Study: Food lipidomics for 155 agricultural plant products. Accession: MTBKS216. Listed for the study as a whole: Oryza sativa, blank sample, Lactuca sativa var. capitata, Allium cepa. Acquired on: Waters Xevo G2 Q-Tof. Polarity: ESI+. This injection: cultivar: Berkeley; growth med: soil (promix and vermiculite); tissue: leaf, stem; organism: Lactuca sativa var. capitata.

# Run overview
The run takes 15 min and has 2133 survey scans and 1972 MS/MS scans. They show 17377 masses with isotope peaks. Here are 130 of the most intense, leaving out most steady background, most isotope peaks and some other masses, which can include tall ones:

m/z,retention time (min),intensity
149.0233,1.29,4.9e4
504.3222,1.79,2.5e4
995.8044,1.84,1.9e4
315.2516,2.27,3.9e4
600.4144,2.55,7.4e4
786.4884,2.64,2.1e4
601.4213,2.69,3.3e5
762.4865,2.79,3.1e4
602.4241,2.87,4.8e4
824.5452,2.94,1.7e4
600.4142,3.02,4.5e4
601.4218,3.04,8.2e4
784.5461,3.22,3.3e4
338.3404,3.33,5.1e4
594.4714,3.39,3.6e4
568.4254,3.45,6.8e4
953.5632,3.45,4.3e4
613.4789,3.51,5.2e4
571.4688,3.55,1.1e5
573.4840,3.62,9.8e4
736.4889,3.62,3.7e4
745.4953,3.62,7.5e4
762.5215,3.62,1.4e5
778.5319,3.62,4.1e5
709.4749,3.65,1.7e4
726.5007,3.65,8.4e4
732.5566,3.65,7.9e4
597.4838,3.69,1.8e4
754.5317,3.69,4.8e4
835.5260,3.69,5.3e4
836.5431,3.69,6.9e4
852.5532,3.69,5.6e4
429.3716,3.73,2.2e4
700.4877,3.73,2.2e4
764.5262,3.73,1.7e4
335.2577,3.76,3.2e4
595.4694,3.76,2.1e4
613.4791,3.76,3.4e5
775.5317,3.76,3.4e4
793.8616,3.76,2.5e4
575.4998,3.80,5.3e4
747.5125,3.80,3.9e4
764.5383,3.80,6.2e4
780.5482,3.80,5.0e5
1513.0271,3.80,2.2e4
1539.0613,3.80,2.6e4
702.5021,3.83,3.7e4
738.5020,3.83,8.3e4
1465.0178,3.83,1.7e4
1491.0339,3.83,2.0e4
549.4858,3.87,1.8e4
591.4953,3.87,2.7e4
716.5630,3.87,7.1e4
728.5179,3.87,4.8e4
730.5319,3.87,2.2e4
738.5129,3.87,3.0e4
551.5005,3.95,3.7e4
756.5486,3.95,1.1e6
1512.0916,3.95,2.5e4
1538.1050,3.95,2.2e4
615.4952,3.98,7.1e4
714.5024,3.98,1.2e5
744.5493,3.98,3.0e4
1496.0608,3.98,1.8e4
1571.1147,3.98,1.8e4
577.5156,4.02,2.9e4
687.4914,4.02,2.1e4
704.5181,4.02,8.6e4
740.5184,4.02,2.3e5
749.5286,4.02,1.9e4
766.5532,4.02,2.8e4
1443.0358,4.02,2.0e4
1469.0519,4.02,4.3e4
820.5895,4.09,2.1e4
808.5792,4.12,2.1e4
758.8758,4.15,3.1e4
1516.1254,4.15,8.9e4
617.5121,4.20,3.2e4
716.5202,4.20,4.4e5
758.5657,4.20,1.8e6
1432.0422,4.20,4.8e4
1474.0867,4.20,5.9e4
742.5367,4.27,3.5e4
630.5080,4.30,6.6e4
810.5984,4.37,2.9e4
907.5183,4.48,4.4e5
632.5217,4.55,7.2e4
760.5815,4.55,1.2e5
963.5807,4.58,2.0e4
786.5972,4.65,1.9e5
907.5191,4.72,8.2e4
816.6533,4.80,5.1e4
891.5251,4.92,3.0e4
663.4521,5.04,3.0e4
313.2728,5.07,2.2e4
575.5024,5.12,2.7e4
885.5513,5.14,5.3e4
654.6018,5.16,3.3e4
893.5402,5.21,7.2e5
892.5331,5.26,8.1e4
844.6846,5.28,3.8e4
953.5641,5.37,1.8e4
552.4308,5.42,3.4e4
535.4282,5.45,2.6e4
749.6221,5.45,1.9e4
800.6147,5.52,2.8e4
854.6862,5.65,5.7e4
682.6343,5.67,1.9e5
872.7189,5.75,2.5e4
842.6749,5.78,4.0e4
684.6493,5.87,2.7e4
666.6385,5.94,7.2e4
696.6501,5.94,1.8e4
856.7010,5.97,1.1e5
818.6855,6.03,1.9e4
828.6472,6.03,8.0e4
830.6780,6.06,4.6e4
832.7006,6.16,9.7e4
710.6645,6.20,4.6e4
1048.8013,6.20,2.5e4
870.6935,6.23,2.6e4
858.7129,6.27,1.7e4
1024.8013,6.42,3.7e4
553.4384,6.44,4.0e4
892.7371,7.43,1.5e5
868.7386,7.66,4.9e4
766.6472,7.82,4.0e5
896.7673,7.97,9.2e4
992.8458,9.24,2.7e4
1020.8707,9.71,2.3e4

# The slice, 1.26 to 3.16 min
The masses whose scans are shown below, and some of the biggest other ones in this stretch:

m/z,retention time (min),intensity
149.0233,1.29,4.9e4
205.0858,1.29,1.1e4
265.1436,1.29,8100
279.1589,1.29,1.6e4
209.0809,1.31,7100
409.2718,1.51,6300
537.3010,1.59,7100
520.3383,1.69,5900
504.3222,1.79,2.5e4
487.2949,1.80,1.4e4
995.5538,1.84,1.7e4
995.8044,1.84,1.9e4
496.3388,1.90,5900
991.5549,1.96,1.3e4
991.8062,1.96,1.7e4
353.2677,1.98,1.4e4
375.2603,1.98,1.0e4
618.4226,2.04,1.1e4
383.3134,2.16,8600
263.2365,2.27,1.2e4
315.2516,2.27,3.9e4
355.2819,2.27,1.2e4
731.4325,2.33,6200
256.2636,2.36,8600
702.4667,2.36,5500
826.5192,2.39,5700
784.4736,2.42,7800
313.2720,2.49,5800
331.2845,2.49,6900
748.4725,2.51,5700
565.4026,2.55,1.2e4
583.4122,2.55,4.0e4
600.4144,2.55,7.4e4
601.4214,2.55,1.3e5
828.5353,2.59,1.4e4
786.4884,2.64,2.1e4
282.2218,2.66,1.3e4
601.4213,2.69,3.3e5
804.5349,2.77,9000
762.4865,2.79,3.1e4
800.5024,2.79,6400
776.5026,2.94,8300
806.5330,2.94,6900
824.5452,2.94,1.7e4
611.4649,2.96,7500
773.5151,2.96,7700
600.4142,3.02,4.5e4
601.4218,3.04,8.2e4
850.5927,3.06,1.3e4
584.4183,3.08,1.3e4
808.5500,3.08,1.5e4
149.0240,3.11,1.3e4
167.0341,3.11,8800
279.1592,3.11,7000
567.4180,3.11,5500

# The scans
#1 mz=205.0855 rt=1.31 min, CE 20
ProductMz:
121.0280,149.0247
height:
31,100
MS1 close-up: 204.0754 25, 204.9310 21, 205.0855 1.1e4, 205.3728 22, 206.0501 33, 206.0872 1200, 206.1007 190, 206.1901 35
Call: Composition C12H13O3+; not identified further. Estimated probability 0.99.
Possible structures for C12H14O4 [M+H-H2O]+ (probability):
  Monobutyl phthalate, CCCCOC(=O)c1ccccc1C(=O)O 0.42
  none of these 0.58
Assigned peaks:
  121.0280 C7H5O2+ loss of C5H8O
  149.0247 C8H5O3+ loss of C4H8

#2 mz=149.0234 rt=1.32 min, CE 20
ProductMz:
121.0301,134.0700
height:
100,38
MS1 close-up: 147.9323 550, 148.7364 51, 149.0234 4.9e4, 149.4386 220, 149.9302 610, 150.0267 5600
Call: Composition C8H5O3+; not identified further. May be an in-source fragment. Estimated probability 0.98.
Assigned peaks:
  121.0301 C7H5O2+ loss of CO

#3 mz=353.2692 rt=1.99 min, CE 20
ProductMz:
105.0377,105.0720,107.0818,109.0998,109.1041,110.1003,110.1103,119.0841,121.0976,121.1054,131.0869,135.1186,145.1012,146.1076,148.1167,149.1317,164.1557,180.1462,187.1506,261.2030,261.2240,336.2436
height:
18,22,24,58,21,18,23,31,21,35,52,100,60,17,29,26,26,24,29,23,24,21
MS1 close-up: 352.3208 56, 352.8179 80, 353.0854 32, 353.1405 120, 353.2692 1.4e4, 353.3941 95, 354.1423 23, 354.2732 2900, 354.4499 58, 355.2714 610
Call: Ion formula probably C21H37O4+.

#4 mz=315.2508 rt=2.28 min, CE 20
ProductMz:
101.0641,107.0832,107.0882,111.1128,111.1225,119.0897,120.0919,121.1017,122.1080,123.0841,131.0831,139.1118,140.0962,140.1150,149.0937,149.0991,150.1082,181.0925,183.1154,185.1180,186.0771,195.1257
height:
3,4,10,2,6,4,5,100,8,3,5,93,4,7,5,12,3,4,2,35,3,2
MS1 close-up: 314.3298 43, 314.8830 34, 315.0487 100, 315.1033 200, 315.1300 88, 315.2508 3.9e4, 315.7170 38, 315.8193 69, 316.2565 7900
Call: Likely formula C18H34O4 ([M+H]+, ion C18H35O4+). Estimated probability 0.73. Class: Fatty Acyls. A better scan would help confirm this.
Possible structures for C18H34O4 [M+H]+ (probability):
  Dibutyl sebacate, CCCCOC(=O)CCCCCCCCC(=O)OCCCC 0.21
  10-octoxy-10-oxodecanoic acid, CCCCCCCCOC(=O)CCCCCCCCC(=O)O 0.03
  none of these 0.76
Assigned peaks:
  139.1118 C9H15O+
  185.1180 C10H17O3+

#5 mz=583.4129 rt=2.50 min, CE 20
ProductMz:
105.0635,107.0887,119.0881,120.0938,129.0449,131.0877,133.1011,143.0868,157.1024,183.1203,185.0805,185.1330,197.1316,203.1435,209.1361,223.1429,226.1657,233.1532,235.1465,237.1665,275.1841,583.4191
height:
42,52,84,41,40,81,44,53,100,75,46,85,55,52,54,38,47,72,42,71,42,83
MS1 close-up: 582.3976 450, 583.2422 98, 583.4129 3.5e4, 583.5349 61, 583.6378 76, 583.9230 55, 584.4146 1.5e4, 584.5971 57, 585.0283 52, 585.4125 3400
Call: Ion formula probably C40H55O3+. Some main peaks are unassigned, so the spectrum may be mixed.

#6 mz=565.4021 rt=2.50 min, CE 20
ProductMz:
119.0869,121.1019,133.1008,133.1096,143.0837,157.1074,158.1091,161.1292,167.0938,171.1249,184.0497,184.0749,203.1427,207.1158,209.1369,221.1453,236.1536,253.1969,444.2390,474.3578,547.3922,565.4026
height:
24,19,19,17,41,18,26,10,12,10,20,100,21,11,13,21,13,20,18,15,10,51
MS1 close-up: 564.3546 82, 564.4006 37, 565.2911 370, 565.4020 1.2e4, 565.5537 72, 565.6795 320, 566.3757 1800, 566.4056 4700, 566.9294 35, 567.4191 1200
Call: Precursor loses H2O to 547.3922.

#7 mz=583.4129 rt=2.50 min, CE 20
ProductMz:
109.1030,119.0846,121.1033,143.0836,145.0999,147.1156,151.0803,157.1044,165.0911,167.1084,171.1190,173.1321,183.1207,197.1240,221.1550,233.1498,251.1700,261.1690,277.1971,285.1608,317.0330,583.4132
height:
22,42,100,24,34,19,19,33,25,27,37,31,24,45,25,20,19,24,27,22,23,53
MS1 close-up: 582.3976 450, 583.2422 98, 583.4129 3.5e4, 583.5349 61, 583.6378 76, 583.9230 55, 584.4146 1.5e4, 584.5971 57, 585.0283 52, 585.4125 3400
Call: Ion formula probably C40H55O3+. Some main peaks are unassigned, so the spectrum may be mixed.

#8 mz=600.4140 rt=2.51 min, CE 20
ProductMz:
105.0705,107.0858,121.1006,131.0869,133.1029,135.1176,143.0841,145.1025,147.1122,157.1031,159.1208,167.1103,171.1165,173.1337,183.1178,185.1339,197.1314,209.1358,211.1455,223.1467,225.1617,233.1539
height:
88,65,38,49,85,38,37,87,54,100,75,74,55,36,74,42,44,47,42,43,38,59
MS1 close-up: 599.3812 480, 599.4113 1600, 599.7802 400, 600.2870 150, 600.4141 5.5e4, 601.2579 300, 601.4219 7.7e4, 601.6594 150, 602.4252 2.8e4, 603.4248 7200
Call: Fragments with one fitting formula: 135.1176 C10H15+.

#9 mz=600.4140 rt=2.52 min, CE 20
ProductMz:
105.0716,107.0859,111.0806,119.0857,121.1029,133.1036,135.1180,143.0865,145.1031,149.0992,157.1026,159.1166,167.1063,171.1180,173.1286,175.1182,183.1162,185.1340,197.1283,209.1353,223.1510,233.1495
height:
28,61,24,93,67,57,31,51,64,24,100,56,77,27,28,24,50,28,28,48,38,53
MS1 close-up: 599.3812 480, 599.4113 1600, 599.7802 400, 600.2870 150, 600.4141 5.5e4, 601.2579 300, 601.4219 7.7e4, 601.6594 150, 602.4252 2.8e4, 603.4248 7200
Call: Fragments with one fitting formula: 135.1180 C10H15+, 107.0859 C8H11+.

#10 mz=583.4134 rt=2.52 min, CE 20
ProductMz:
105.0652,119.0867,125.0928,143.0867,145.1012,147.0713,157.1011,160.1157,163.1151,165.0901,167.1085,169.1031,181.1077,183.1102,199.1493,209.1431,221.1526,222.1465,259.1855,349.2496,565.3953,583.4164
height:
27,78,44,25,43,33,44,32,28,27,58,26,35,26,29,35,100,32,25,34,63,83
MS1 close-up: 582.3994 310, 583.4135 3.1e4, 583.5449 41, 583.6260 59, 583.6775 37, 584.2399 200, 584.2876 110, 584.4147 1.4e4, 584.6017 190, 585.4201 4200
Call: Composition C40H55O3+; not identified further. Another ion of the same compound would help confirm this.

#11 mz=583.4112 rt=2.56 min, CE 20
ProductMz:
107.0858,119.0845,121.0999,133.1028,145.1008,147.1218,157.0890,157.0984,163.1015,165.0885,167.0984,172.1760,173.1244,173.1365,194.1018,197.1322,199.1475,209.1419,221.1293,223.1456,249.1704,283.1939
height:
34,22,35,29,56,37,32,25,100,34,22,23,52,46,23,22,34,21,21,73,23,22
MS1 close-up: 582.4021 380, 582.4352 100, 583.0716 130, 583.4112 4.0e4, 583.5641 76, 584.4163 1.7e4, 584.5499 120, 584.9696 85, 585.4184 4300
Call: Composition C40H55O3+; not identified further. Another ion of the same compound would help confirm this. Some main peaks are unassigned, so the spectrum may be mixed.

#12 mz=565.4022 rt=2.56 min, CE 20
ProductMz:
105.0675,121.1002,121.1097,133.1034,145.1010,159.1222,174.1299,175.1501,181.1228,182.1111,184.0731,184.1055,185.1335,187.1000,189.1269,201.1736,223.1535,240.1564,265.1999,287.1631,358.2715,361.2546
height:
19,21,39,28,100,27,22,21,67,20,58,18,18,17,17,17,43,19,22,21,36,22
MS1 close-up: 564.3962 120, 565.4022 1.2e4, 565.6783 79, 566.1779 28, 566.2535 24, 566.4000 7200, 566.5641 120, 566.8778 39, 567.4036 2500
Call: No annotation.

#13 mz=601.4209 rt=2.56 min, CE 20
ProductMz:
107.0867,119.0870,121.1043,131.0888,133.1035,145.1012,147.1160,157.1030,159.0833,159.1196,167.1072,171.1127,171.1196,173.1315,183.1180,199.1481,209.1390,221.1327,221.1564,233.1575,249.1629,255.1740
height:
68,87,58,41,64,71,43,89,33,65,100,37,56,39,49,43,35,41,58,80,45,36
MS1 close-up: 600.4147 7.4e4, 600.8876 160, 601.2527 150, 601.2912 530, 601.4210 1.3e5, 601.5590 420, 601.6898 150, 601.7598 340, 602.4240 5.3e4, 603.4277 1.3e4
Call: Composition C40H57O4+; not identified further. Some main peaks are unassigned, so the spectrum may be mixed.

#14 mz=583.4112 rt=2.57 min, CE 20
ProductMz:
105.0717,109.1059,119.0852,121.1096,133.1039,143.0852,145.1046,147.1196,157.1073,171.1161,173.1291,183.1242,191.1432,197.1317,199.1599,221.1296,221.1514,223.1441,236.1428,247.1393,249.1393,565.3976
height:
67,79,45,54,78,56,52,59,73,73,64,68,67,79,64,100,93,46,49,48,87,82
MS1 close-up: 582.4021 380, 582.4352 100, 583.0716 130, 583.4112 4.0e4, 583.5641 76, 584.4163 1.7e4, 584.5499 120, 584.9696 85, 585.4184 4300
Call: Composition C40H55O3+; not identified further. Another ion of the same compound would help confirm this. Some main peaks are unassigned, so the spectrum may be mixed.

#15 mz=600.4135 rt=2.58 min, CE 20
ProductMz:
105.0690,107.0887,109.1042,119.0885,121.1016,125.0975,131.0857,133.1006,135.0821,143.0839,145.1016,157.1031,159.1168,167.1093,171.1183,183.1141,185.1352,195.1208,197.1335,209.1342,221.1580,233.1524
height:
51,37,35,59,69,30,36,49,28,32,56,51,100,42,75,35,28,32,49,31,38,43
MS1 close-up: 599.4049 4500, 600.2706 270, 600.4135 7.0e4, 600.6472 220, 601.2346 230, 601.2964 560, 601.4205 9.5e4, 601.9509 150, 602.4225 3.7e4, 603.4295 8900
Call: Fragments with one fitting formula: 145.1016 C11H13+, 125.0975 C8H13O+.

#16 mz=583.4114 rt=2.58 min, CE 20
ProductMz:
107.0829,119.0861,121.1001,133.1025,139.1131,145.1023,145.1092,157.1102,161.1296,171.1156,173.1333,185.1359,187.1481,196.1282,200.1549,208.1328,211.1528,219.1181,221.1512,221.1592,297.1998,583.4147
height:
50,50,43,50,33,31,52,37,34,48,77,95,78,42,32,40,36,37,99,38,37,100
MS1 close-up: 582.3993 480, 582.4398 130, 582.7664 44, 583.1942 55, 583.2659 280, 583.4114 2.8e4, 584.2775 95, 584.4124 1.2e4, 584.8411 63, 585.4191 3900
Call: Composition C40H55O3+; not identified further. Another ion of the same compound would help confirm this.

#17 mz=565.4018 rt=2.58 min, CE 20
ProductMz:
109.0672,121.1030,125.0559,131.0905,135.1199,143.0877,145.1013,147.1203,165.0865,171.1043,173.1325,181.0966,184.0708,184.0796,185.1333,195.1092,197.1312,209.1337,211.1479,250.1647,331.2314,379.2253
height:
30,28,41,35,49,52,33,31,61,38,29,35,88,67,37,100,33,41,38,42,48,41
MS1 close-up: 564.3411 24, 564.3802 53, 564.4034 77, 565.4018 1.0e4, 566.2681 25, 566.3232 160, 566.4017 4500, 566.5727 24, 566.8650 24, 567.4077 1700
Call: Unassigned.

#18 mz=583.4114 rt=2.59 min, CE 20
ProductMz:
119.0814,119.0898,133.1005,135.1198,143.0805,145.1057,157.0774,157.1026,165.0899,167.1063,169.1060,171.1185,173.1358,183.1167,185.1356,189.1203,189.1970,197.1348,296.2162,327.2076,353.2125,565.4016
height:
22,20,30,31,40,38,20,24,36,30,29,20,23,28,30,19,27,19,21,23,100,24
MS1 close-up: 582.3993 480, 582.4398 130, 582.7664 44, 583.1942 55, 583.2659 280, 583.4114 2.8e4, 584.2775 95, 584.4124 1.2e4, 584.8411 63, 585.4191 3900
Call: Composition C40H55O3+; not identified further. Another ion of the same compound would help confirm this. Some main peaks are unassigned, so the spectrum may be mixed.

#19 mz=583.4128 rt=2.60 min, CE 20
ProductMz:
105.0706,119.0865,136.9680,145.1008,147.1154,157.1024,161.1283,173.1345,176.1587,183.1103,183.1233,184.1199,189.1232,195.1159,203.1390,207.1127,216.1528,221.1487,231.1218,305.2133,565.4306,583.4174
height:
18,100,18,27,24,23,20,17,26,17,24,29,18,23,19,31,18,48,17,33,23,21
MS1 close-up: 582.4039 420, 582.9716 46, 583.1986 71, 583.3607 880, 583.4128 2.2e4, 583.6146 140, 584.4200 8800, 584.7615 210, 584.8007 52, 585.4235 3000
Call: Composition C40H55O3+; not identified further. Another ion of the same compound would help confirm this. Some main peaks are unassigned, so the spectrum may be mixed.

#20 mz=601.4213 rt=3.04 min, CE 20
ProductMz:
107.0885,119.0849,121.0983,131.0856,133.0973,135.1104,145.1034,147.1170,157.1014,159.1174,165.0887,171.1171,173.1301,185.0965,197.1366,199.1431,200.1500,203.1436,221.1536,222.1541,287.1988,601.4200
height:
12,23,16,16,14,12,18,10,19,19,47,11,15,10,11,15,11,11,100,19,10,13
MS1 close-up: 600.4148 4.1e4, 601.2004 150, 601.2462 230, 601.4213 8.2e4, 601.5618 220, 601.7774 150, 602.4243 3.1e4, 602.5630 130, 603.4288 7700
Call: Composition C40H57O4+; not identified further. A better scan would help confirm this. Estimated probability 0.97.
Assigned peaks:
  119.0849 C9H11+
  131.0856 C10H11+
  147.1170 C11H15+
  157.1014 C12H13+
  159.1174 C12H15+
  171.1171 C13H15+
  185.0965 C13H13O+
  203.1436 C14H19O+
  221.1536 C14H21O2+
  287.1988 C19H27O2+
  601.4200 C40H57O4+ precursor

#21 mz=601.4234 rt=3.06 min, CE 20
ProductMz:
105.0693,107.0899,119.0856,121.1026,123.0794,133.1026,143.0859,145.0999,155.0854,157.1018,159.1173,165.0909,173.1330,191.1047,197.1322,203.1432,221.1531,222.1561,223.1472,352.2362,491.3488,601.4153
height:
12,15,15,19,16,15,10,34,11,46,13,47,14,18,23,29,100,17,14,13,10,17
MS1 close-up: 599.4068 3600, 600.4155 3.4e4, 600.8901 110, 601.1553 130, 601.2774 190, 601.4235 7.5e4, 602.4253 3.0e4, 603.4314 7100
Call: Ion formula probably C40H57O4+. Estimated probability 0.86. Class: Prenol lipids.
Assigned peaks:
  105.0693 C8H9+
  119.0856 C9H11+
  123.0794 C8H11O+
  133.1026 C10H13+
  143.0859 C11H11+
  145.0999 C11H13+
  155.0854 C12H11+
  157.1018 C12H13+
  159.1173 C12H15+
  165.0909 C10H13O2+
  173.1330 C13H17+
  191.1047 C12H15O2+
  197.1322 C15H17+
  203.1432 C14H19O+
  221.1531 C14H21O2+
  223.1472 C17H19+
  491.3488 C33H47O3+

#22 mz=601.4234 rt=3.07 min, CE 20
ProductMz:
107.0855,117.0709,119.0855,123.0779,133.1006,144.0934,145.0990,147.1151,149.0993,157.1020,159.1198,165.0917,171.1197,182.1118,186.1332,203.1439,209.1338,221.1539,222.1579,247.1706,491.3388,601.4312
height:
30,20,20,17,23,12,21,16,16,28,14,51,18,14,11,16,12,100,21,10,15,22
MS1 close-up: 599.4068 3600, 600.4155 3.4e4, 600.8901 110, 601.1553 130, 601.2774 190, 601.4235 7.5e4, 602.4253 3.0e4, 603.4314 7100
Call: Composition C40H57O4+; not identified further. Estimated probability 0.98. Class: Prenol lipids. A better scan would help confirm this.
Assigned peaks:
  107.0855 C8H11+
  117.0709 C9H9+
  119.0855 C9H11+
  133.1006 C10H13+
  147.1151 C11H15+
  157.1020 C12H13+
  165.0917 C10H13O2+
  203.1439 C14H19O+
  209.1338 C16H17+
  221.1539 C14H21O2+
  247.1706 C16H23O2+
  601.4312 C40H57O4+ precursor

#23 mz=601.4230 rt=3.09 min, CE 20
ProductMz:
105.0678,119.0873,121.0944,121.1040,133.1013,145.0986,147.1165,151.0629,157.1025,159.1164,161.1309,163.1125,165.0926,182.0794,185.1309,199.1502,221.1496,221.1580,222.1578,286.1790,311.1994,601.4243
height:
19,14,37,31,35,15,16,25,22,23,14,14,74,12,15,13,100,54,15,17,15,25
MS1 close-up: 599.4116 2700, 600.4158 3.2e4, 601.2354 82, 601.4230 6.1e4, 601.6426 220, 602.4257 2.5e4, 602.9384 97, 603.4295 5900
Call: Composition C40H57O4+; not identified further. A better scan would help confirm this. Some main peaks are unassigned, so the spectrum may be mixed.

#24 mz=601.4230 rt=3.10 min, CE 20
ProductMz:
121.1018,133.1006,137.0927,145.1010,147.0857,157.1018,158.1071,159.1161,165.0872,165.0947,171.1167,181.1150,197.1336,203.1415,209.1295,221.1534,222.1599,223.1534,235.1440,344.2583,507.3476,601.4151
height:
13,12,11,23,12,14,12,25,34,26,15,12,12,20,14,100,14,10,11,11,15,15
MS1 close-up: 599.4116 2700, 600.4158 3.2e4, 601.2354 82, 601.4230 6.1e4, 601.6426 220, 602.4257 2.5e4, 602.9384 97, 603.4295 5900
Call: Composition C40H57O4+; not identified further. Estimated probability 0.98. Class: Prenol lipids. A better scan would help confirm this.
Assigned peaks:
  133.1006 C10H13+
  145.1010 C11H13+
  157.1018 C12H13+
  159.1161 C12H15+
  171.1167 C13H15+
  197.1336 C15H17+
  203.1415 C14H19O+
  221.1534 C14H21O2+
  507.3476 C33H47O4+ loss of C7H10

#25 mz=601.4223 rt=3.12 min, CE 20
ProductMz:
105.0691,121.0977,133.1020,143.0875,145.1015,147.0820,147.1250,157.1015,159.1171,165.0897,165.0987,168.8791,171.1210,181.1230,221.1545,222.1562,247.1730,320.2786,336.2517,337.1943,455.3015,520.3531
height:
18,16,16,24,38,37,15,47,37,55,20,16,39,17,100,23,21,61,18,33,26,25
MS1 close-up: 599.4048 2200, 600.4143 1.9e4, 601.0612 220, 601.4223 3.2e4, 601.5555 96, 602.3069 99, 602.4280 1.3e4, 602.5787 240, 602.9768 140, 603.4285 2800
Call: Composition C40H57O4+; not identified further. Estimated probability 0.97. Class: Prenol lipids. A better scan would help confirm this.
Assigned peaks:
  105.0691 C8H9+
  133.1020 C10H13+
  145.1015 C11H13+
  147.0820 C10H11O+
  157.1015 C12H13+
  159.1171 C12H15+
  165.0897 C10H13O2+
  181.1230 C11H17O2+
  221.1545 C14H21O2+

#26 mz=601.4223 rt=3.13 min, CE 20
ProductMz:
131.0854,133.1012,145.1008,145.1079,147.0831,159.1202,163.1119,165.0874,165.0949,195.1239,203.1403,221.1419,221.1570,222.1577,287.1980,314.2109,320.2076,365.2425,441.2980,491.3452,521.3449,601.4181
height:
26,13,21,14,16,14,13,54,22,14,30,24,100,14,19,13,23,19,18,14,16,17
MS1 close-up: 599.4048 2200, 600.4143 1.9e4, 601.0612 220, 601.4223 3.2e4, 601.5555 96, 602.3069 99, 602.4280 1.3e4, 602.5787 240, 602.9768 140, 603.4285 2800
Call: Composition C40H57O4+; not identified further. A better scan would help confirm this. Some main peaks are unassigned, so the spectrum may be mixed.

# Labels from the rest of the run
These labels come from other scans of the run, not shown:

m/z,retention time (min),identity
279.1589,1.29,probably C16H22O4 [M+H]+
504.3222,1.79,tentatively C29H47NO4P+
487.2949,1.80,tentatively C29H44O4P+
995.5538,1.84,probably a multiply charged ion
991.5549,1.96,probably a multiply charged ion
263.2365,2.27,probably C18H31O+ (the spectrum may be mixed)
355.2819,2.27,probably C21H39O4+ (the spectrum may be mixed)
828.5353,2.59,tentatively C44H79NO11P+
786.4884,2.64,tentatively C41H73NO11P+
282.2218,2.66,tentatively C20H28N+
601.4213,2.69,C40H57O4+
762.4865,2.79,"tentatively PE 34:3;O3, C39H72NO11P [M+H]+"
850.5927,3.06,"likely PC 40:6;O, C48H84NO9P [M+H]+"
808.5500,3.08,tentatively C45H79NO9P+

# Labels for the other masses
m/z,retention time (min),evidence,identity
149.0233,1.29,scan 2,probably C8H5O3+
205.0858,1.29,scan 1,C12H13O3+
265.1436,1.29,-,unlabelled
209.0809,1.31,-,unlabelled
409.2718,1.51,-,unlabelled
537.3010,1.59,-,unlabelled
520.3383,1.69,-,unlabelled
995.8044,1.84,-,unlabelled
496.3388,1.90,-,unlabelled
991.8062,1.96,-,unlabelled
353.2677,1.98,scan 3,tentatively C21H37O4+
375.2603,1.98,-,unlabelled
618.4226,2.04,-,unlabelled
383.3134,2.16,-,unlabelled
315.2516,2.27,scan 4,probably C18H34O4 [M+H]+
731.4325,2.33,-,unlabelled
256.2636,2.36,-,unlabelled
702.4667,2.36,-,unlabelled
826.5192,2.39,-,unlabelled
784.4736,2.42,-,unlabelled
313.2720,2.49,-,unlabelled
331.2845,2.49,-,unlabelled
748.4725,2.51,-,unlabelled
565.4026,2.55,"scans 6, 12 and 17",unlabelled
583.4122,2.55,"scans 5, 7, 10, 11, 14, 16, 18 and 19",tentatively C40H55O3+ (the spectrum may be mixed)
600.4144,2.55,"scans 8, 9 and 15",unlabelled
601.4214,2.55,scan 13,probably C40H57O4+ (the spectrum may be mixed)
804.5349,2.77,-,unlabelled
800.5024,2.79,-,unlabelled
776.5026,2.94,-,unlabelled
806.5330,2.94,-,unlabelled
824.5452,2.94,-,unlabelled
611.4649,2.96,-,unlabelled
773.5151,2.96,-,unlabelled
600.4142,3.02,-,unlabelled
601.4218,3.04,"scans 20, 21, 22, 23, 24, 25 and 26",probably C40H57O4+
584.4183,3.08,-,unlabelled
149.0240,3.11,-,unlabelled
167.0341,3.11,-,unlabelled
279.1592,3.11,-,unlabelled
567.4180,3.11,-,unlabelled